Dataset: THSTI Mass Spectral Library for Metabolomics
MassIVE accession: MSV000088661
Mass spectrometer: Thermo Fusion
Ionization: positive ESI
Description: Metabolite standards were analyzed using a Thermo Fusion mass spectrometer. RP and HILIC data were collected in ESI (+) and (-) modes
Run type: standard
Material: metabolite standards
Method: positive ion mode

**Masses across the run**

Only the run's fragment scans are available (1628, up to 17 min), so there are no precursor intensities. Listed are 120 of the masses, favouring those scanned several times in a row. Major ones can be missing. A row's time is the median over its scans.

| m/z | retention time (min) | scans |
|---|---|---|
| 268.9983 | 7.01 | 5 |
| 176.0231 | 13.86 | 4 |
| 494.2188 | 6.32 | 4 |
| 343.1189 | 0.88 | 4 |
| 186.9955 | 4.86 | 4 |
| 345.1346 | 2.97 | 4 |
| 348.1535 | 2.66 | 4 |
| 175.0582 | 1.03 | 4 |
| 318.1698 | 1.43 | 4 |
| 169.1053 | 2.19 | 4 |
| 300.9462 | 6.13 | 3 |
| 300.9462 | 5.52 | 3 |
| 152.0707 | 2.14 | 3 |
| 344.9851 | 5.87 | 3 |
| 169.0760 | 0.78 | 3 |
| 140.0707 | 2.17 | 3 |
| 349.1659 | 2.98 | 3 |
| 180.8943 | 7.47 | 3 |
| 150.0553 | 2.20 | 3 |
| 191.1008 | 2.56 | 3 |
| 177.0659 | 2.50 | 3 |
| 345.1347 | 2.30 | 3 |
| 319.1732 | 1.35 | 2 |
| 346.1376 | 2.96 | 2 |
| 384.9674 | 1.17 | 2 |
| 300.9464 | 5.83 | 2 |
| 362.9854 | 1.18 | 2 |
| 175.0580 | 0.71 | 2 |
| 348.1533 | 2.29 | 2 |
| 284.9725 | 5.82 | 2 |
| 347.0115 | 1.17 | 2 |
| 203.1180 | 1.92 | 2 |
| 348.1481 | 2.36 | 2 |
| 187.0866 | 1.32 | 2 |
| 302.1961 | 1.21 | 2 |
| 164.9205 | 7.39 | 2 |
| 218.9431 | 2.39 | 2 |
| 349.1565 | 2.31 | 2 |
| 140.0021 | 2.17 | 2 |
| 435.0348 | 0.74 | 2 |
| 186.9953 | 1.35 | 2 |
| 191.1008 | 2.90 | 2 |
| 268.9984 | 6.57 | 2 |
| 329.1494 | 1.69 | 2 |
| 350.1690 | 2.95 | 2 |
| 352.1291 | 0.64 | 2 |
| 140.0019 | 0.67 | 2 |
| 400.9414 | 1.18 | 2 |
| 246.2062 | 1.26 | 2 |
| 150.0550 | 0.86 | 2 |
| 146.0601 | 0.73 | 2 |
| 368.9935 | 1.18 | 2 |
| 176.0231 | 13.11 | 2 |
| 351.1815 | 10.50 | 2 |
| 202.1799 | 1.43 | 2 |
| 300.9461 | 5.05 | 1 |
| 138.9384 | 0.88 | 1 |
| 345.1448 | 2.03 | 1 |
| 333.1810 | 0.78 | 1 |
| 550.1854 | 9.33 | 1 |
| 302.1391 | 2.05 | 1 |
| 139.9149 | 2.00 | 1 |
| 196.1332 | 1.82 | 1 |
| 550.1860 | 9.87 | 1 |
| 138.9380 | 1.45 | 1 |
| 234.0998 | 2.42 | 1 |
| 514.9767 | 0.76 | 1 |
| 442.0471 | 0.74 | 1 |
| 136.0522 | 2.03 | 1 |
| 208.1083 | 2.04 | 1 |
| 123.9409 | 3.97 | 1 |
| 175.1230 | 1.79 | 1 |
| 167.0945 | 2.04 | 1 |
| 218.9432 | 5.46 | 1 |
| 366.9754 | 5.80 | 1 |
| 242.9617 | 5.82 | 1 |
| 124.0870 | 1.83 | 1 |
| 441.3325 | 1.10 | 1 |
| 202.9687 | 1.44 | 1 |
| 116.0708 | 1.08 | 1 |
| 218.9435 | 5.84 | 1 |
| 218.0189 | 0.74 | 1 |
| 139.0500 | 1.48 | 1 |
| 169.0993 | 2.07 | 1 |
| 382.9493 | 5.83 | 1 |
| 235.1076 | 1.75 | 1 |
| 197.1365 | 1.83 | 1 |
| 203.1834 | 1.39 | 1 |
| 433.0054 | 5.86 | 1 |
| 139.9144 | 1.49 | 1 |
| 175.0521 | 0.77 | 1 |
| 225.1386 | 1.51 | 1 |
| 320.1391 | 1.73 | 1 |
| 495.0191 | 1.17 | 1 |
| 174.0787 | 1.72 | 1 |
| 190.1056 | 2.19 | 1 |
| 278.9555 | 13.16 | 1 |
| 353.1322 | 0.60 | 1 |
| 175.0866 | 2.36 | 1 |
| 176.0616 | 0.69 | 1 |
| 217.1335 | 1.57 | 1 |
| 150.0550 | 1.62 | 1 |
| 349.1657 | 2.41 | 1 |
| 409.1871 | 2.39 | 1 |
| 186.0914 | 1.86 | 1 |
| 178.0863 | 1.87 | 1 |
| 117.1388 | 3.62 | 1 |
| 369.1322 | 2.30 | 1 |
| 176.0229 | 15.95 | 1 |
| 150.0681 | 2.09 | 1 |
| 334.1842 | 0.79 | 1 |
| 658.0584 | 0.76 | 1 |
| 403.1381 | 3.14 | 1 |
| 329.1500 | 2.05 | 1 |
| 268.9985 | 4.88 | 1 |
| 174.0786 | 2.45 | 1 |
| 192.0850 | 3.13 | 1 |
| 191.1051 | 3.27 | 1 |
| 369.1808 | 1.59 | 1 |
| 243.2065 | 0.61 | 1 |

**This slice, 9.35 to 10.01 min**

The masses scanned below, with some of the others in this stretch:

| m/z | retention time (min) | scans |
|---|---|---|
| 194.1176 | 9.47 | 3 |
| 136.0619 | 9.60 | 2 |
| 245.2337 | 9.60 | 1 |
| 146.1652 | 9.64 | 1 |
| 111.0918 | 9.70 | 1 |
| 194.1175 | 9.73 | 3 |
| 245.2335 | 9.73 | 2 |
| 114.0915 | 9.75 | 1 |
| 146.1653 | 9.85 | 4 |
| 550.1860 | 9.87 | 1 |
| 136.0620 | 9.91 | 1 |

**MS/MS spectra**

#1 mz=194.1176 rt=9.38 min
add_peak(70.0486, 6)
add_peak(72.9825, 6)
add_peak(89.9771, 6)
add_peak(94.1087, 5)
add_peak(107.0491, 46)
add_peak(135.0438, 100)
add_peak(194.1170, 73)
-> Composition C11H16NO2+; not identified further. (p = 0.99).
Peak assignments:
m/z 194.1170 C11H16NO2+ precursor
m/z 135.0438 C8H7O2+ (loss of C3H9N)
m/z 107.0491 C7H7O+ (loss of C4H9NO)

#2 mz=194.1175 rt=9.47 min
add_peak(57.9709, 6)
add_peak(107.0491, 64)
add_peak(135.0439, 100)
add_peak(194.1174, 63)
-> Composition C11H16NO2+; not identified further. (p = 0.99).
Peak assignments:
m/z 194.1174 C11H16NO2+ precursor
m/z 135.0439 C8H7O2+ (loss of C3H9N)
m/z 107.0491 C7H7O+ (loss of C4H9NO)

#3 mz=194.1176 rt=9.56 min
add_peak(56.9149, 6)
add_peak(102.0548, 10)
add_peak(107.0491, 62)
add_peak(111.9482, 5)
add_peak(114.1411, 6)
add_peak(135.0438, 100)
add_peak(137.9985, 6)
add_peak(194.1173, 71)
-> Likely formula C11H15NO2 ([M+H]+, ion C11H16NO2+). (p = 0.94).
Peak assignments:
m/z 194.1173 C11H16NO2+ precursor
m/z 135.0438 C8H7O2+ (loss of C3H9N)
m/z 107.0491 C7H7O+ (loss of C4H9NO)
m/z 102.0548 C4H8NO2+ (loss of C7H8)

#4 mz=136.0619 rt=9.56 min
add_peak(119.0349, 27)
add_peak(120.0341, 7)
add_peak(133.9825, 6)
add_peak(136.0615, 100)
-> Composition C5H6N5+; not identified further. (p = 1.00).
Peak assignments:
m/z 136.0615 C5H6N5+ precursor
m/z 119.0349 C5H3N4+ (loss of NH3)

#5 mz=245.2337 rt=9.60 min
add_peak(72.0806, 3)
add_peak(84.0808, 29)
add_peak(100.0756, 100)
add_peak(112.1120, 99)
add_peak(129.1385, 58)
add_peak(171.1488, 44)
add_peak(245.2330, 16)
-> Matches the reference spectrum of N1-acetylspermine. Formula C12H28N4O, ion [M+H]+, structure CC(=O)NCCCNCCCCNCCCN.
Peak assignments:
m/z 245.2330 C12H29N4O+ precursor
m/z 171.1488 C9H19N2O+ (*CCCCNCCCNC(C)=O)
m/z 129.1385 C7H17N2+ (*CCCCNCCCN)
m/z 112.1120 C7H14N+
m/z 100.0756 C5H10NO+ (*CCCNC(C)=O)
m/z 84.0808 C5H10N+

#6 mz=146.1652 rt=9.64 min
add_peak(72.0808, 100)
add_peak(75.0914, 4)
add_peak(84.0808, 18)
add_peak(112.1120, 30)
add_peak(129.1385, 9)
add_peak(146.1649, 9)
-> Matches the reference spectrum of spermidine. Formula C7H19N3, ion [M+H]+, structure NCCCCNCCCN.
Peak assignments:
m/z 146.1649 C7H20N3+ precursor
m/z 129.1385 C7H17N2+ (loss of NH3)
m/z 75.0914 C3H11N2+ (loss of C4H9N)
m/z 72.0808 C4H10N+ (*CCCCN)

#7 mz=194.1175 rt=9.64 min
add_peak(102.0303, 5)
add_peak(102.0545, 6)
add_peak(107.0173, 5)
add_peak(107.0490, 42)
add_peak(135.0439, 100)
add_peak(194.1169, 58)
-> Composition C11H16NO2+; not identified further. (p = 0.99).
Peak assignments:
m/z 194.1169 C11H16NO2+ precursor
m/z 135.0439 C8H7O2+ (loss of C3H9N)
m/z 107.0490 C7H7O+ (loss of C4H9NO)
m/z 102.0545 C4H8NO2+ (loss of C7H8)

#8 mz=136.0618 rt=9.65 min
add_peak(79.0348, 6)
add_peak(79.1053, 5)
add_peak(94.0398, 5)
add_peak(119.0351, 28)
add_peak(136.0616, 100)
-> Composition C5H6N5+; not identified further. (p = 1.00). Likely class: Imidazopyrimidines.
Peak assignments:
m/z 136.0616 C5H6N5+ precursor
m/z 119.0351 C5H3N4+ (loss of NH3)
m/z 94.0398 C4H4N3+ (loss of CH2N2)

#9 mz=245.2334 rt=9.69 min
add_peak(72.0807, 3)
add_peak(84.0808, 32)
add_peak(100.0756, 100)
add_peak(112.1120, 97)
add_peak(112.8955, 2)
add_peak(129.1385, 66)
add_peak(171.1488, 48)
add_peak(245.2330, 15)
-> [M+H]+, C12H28N4O, CC(=O)NCCCNCCCCNCCCN, N1-acetylspermine [level 2].
Peak assignments:
m/z 245.2330 C12H29N4O+ precursor
m/z 171.1488 C9H19N2O+ (*CCCCNCCCNC(C)=O)
m/z 129.1385 C7H17N2+ (*CCCCNCCCN)
m/z 112.1120 C7H14N+
m/z 100.0756 C5H10NO+ (*CCCNC(C)=O)
m/z 84.0808 C5H10N+

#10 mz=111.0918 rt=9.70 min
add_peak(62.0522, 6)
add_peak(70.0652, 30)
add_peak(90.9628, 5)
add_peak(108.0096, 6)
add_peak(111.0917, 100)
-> Composition C6H11N2+; not identified further. (p = 0.98).
Peak assignments:
m/z 111.0917 C6H11N2+ precursor
m/z 70.0652 C4H8N+ (loss of C2H3N)

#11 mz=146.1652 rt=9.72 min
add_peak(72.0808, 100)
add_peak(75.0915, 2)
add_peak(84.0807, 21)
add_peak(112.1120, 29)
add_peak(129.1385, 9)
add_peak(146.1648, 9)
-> spermidine, C7H19N3, [M+H]+, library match (level 2). SMILES NCCCCNCCCN Regioisomers cannot be ruled out by MS2. (Organic nitrogen compounds / Organonitrogen compounds).
Peak assignments:
m/z 146.1648 C7H20N3+ precursor
m/z 129.1385 C7H17N2+ (loss of NH3)
m/z 75.0915 C3H11N2+ (loss of C4H9N)
m/z 72.0808 C4H10N+ (*CCCCN)

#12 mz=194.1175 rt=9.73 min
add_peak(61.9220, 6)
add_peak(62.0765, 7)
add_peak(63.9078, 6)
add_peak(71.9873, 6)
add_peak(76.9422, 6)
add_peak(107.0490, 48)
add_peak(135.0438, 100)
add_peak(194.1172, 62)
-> Composition C11H16NO2+; not identified further. (p = 0.99).
Peak assignments:
m/z 194.1172 C11H16NO2+ precursor
m/z 135.0438 C8H7O2+ (loss of C3H9N)
m/z 107.0490 C7H7O+ (loss of C4H9NO)

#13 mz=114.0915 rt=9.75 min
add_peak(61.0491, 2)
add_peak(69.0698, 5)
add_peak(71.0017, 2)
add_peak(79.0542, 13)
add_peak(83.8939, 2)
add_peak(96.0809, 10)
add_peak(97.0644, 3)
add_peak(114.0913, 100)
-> Composition C6H12NO+; not identified further. (p = 1.00).
Peak assignments:
m/z 114.0913 C6H12NO+ precursor
m/z 97.0644 C6H9O+ (loss of NH3)
m/z 96.0809 C6H10N+ (loss of H2O)
m/z 79.0542 C6H7+ (loss of H2O + NH3)
m/z 69.0698 C5H9+ (loss of CH3NO)

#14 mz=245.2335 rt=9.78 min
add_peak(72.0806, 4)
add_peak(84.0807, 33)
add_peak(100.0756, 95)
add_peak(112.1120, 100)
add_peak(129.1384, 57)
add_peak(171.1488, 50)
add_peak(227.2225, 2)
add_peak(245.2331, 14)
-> Putatively N1-acetylspermine (C12H28N4O, [M+H]+): CC(=O)NCCCNCCCCNCCCN.
Peak assignments:
m/z 245.2331 C12H29N4O+ precursor
m/z 171.1488 C9H19N2O+ (*CCCCNCCCNC(C)=O)
m/z 129.1384 C7H17N2+ (*CCCCNCCCN)
m/z 112.1120 C7H14N+
m/z 100.0756 C5H10NO+ (*CCCNC(C)=O)
m/z 84.0807 C5H10N+

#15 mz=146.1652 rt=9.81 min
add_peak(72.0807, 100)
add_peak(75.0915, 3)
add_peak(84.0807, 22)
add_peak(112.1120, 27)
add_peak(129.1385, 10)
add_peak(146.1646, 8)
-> C7H19N3, seen as [M+H]+. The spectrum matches spermidine, C(CN)CNCCCCN (MSI level 2).
Peak assignments:
m/z 146.1646 C7H20N3+ precursor
m/z 129.1385 C7H17N2+ (loss of NH3)
m/z 75.0915 C3H11N2+ (loss of C4H9N)
m/z 72.0807 C4H10N+ (*CCCCN)

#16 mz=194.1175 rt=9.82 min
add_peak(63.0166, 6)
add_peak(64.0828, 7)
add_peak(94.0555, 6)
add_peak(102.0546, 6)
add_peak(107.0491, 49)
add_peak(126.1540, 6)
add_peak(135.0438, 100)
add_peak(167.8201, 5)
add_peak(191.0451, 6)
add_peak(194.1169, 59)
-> Composition C11H16NO2+; not identified further. (p = 1.00).
Possible structures (probability):
(4-carboxyphenyl)methyl-trimethylazanium, C[N+](C)(C)Cc1ccc(C(=O)O)cc1 as [M]+ 0.14
2-phenyl-2-(trimethylazaniumyl)acetate, C[N+](C)(C)C(C(=O)[O-])c1ccccc1 as [M+H]+ 0.03
C[N+](C)(C)CC(=O)c1ccc(O)cc1 as [M]+ (in silico) 0.03
none of these 0.80
Peak assignments:
m/z 194.1169 C11H16NO2+ precursor
m/z 135.0438 C8H7O2+ (loss of C3H9N)
m/z 107.0491 C7H7O+ (loss of C4H9NO)
m/z 102.0546 C4H8NO2+ (loss of C7H8)

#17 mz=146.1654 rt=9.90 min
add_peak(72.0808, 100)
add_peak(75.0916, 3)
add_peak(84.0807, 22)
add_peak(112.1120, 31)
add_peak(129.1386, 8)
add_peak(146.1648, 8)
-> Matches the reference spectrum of spermidine. Formula C7H19N3, ion [M+H]+, structure NCCCCNCCCN.
Peak assignments:
m/z 146.1648 C7H20N3+ precursor
m/z 129.1386 C7H17N2+ (loss of NH3)
m/z 75.0916 C3H11N2+ (loss of C4H9N)
m/z 72.0808 C4H10N+ (*CCCCN)

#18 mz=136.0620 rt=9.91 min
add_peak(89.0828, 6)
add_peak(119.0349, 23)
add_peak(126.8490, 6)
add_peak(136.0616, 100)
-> Composition C5H6N5+; not identified further. (p = 0.99).
Peak assignments:
m/z 136.0616 C5H6N5+ precursor
m/z 119.0349 C5H3N4+ (loss of NH3)

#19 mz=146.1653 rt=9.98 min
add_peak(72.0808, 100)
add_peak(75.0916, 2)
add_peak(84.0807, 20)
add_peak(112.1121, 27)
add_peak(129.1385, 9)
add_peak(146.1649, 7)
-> Putatively spermidine (C7H19N3, [M+H]+): NCCCCNCCCN. Class: Organic nitrogen compounds / Organonitrogen compounds.
Peak assignments:
m/z 146.1649 C7H20N3+ precursor
m/z 129.1385 C7H17N2+ (loss of NH3)
m/z 75.0916 C3H11N2+ (loss of C4H9N)
m/z 72.0808 C4H10N+ (*CCCCN)

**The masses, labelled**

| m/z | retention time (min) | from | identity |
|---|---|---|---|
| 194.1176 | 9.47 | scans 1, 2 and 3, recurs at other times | probably C11H15NO2 [M+H]+ (perhaps background, or a peak's tail) |
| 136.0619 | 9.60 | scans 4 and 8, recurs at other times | C5H6N5+ (perhaps background, or a peak's tail) |
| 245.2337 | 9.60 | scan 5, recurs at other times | putatively N1-acetylspermine, C12H28N4O [M+H]+ (perhaps background, or a peak's tail) |
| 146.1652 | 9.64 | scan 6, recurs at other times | putatively spermidine, C7H19N3 [M+H]+ (perhaps background, or a peak's tail) |
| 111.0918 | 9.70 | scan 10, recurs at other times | C6H11N2+ (perhaps background, or a peak's tail) |
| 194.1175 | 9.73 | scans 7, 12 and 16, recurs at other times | C11H16NO2+ (perhaps background, or a peak's tail) |
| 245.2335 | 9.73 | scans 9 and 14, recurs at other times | putatively N1-acetylspermine, C12H28N4O [M+H]+ (perhaps background, or a peak's tail) |
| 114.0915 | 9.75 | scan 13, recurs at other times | C6H12NO+ (perhaps background, or a peak's tail) |
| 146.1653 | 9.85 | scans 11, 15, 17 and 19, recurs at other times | putatively spermidine, C7H19N3 [M+H]+ (perhaps background, or a peak's tail) |
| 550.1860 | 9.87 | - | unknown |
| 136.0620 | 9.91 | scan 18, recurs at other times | C5H6N5+ (perhaps background, or a peak's tail) |